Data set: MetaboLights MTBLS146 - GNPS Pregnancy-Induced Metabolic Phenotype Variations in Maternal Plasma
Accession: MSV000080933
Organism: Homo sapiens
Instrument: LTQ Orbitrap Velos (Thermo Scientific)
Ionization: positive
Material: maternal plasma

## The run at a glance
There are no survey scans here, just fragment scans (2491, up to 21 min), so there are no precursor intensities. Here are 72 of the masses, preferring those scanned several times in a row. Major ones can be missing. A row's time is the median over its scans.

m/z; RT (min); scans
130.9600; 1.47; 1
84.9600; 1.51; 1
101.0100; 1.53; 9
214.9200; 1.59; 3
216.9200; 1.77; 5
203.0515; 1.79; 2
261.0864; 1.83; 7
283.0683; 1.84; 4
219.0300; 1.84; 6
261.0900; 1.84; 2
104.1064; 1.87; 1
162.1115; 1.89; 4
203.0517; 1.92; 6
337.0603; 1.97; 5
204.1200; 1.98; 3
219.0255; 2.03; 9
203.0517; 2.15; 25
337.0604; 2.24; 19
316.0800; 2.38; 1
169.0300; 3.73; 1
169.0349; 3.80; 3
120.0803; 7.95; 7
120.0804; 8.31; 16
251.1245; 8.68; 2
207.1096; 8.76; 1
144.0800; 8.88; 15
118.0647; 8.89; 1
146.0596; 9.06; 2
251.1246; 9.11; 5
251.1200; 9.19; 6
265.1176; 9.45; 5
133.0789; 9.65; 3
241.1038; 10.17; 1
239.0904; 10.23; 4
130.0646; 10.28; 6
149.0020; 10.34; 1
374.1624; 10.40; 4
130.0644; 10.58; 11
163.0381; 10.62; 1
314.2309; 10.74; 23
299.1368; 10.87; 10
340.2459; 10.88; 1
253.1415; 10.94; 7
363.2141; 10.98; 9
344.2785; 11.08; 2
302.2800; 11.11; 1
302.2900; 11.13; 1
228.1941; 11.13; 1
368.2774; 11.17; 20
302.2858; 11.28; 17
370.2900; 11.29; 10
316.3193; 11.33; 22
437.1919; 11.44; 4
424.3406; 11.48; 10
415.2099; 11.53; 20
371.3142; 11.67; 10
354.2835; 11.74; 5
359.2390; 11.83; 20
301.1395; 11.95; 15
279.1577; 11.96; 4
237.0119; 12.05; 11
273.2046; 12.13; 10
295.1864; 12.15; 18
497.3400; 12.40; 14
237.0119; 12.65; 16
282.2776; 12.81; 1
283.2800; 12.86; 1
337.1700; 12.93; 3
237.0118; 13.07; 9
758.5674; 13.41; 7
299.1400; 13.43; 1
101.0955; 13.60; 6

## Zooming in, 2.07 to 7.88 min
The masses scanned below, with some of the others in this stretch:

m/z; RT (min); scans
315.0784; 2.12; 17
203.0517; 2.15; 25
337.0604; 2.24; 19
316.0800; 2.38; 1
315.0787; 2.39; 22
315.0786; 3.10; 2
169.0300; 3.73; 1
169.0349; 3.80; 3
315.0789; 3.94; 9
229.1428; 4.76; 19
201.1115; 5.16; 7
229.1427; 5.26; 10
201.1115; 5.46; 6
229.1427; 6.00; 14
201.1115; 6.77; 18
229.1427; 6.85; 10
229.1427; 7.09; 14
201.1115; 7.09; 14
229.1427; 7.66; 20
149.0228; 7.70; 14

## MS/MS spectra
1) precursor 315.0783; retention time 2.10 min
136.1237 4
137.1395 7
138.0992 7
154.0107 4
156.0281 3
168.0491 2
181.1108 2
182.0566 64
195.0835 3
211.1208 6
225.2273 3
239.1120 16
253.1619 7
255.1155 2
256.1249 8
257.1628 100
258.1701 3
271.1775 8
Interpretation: Ion formula probably C10H16N2NaO8+. A better scan would help confirm this. Some main peaks are unassigned, so the spectrum may be mixed.

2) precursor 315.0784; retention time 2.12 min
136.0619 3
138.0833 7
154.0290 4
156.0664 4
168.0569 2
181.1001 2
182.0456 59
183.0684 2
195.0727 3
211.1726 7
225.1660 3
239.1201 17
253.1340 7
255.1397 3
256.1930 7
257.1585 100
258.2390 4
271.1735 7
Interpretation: Ion formula probably C10H16N2NaO8+. A better scan would help confirm this. Some main peaks are unassigned, so the spectrum may be mixed.

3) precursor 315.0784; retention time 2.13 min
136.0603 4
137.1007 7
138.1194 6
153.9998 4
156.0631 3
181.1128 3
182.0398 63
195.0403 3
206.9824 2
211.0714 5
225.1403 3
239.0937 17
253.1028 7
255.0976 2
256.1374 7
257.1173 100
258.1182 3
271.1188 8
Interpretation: Ion formula probably C10H16N2NaO8+. A better scan would help confirm this. Some main peaks are unassigned, so the spectrum may be mixed.

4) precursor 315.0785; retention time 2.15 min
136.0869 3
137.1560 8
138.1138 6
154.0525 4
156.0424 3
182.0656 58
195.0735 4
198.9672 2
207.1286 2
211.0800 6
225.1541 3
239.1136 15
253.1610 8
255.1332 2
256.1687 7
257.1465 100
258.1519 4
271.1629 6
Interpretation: Ion formula probably C10H16N2NaO8+. A better scan would help confirm this. Some main peaks are unassigned, so the spectrum may be mixed.

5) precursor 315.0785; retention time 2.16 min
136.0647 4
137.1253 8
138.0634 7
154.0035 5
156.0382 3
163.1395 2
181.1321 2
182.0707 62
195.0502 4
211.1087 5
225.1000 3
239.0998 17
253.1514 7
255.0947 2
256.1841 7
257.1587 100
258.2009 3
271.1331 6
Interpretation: Ion formula probably C10H16N2NaO8+. A better scan would help confirm this. Some main peaks are unassigned, so the spectrum may be mixed.

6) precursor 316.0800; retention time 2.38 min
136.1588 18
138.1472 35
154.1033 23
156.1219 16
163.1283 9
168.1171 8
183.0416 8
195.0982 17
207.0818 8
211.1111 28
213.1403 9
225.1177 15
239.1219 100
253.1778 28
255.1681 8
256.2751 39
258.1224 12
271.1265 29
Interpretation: Ion formula probably C10H16N2NaO8+. What was isolated is the M+1 isotope of that ion.

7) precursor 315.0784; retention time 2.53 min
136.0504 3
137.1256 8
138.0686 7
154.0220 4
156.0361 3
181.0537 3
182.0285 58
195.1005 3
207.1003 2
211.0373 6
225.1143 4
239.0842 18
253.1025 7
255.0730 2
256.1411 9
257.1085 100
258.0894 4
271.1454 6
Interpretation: Ion formula probably C10H16N2NaO8+. A better scan would help confirm this. Some main peaks are unassigned, so the spectrum may be mixed.

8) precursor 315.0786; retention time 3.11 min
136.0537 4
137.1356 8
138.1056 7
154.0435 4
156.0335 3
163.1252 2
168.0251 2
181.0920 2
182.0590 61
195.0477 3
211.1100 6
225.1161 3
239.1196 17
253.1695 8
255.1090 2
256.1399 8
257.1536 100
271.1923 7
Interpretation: Ion formula probably C10H16N2NaO8+. A better scan would help confirm this. Some main peaks are unassigned, so the spectrum may be mixed.

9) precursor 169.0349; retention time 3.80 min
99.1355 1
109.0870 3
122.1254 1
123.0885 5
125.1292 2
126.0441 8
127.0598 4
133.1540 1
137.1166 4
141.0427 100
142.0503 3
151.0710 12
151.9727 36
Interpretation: Ion formula probably C5H5N4O3+. A better scan would help confirm this.

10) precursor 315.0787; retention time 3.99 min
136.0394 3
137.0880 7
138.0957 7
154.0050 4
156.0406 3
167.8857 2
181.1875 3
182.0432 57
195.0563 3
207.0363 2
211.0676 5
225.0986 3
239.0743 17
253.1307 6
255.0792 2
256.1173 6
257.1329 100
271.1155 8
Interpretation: Ion formula probably C10H16N2NaO8+. A better scan would help confirm this. Some main peaks are unassigned, so the spectrum may be mixed.

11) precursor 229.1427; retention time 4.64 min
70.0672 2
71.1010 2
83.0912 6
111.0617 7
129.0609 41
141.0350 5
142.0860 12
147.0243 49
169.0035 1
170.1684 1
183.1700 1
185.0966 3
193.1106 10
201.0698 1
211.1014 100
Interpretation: Ion formula probably C12H21O4+. A better scan would help confirm this. Some main peaks are unassigned, so the spectrum may be mixed.

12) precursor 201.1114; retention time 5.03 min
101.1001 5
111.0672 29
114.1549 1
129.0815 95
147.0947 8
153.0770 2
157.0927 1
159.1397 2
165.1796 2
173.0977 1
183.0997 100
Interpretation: Ion formula probably C10H17O4+. A better scan would help confirm this. Some main peaks are unassigned, so the spectrum may be mixed.

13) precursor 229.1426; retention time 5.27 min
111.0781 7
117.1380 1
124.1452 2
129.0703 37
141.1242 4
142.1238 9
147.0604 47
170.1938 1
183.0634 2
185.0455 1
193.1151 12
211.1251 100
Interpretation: Ion formula probably C12H21O4+. A better scan would help confirm this. Some main peaks are unassigned, so the spectrum may be mixed.

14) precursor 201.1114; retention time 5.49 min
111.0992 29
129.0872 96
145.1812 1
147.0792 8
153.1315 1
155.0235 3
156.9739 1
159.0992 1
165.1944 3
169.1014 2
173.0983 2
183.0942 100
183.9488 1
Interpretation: Ion formula probably C10H17O4+. A better scan would help confirm this. Some main peaks are unassigned, so the spectrum may be mixed.

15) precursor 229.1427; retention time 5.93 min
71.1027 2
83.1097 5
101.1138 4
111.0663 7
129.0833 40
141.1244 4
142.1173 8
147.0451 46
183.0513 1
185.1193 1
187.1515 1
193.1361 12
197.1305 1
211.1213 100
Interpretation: Ion formula probably C12H21O4+. A better scan would help confirm this. Some main peaks are unassigned, so the spectrum may be mixed.

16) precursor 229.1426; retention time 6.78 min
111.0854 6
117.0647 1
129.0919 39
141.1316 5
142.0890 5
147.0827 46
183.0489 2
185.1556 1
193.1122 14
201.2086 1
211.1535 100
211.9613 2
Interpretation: Ion formula probably C12H21O4+. A better scan would help confirm this. Some main peaks are unassigned, so the spectrum may be mixed.

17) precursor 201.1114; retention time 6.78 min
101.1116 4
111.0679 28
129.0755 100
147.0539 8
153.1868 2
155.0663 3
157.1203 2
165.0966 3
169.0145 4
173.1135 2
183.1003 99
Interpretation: Ion formula probably C10H17O4+. A better scan would help confirm this. Some main peaks are unassigned, so the spectrum may be mixed.

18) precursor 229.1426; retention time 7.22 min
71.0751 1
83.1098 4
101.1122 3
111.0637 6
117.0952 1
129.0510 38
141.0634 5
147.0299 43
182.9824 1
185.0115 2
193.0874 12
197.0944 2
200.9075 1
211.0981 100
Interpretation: Ion formula probably C12H21O4+. A better scan would help confirm this. Some main peaks are unassigned, so the spectrum may be mixed.

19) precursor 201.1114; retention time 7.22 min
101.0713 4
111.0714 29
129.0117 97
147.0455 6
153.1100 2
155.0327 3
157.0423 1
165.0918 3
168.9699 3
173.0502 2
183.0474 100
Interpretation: Ion formula probably C10H17O4+. A better scan would help confirm this. Some main peaks are unassigned, so the spectrum may be mixed.

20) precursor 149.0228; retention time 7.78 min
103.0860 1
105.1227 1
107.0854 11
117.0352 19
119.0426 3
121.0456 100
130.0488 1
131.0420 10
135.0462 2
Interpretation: Ion formula probably C8H5O3+. A better scan would help confirm this. Some main peaks are unassigned, so the spectrum may be mixed.

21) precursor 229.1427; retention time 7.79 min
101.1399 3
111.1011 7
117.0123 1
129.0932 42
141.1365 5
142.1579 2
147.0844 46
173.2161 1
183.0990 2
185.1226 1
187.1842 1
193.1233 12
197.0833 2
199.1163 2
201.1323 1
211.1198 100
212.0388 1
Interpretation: Ion formula probably C12H21O4+. A better scan would help confirm this. Some main peaks are unassigned, so the spectrum may be mixed.

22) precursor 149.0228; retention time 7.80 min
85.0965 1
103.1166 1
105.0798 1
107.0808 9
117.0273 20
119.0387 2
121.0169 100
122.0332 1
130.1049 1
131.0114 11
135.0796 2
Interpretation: Ion formula probably C8H5O3+. A better scan would help confirm this. Some main peaks are unassigned, so the spectrum may be mixed.

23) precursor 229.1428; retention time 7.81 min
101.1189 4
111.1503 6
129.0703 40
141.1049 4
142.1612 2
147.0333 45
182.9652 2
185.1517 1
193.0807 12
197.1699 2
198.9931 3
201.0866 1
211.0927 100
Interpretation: Ion formula probably C12H21O4+. A better scan would help confirm this. Some main peaks are unassigned, so the spectrum may be mixed.

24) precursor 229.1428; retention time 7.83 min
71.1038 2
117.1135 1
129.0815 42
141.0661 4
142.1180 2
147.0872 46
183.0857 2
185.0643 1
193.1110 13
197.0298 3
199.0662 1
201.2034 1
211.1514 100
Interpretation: Ion formula probably C12H21O4+. A better scan would help confirm this. Some main peaks are unassigned, so the spectrum may be mixed.

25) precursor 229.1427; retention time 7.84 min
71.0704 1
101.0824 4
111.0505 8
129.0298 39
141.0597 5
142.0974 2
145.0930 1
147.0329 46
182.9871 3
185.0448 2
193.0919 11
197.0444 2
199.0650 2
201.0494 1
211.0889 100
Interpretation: Ion formula probably C12H21O4+. A better scan would help confirm this. Some main peaks are unassigned, so the spectrum may be mixed.

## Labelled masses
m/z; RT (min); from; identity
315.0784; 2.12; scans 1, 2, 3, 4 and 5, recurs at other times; tentatively C10H16N2NaO8+ (the spectrum may be mixed) (perhaps background, or a peak's tail)
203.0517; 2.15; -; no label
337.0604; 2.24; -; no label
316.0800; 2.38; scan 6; perhaps an isotope peak of C10H16N2NaO8+
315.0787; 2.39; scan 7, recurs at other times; tentatively C10H16N2NaO8+ (the spectrum may be mixed) (perhaps background, or a peak's tail)
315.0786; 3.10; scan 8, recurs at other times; tentatively C10H16N2NaO8+ (the spectrum may be mixed) (perhaps background, or a peak's tail)
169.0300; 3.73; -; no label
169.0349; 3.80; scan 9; tentatively C5H5N4O3+
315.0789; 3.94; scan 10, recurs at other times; tentatively C10H16N2NaO8+ (the spectrum may be mixed) (perhaps background, or a peak's tail)
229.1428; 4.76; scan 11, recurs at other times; tentatively C12H21O4+ (the spectrum may be mixed) (perhaps background, or a peak's tail)
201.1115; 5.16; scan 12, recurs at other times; tentatively C10H17O4+ (the spectrum may be mixed) (perhaps background, or a peak's tail)
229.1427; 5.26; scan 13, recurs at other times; tentatively C12H21O4+ (the spectrum may be mixed) (perhaps background, or a peak's tail)
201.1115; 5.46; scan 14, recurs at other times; tentatively C10H17O4+ (the spectrum may be mixed) (perhaps background, or a peak's tail)
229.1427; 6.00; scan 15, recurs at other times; tentatively C12H21O4+ (the spectrum may be mixed) (perhaps background, or a peak's tail)
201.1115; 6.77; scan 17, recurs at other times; tentatively C10H17O4+ (the spectrum may be mixed) (perhaps background, or a peak's tail)
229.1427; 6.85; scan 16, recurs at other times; tentatively C12H21O4+ (the spectrum may be mixed) (perhaps background, or a peak's tail)
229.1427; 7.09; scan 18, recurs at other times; tentatively C12H21O4+ (the spectrum may be mixed) (perhaps background, or a peak's tail)
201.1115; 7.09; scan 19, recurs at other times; tentatively C10H17O4+ (the spectrum may be mixed) (perhaps background, or a peak's tail)
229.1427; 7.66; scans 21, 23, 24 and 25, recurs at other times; tentatively C12H21O4+ (the spectrum may be mixed) (perhaps background, or a peak's tail)
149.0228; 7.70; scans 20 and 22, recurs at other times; tentatively C8H5O3+ (the spectrum may be mixed) (perhaps background, or a peak's tail)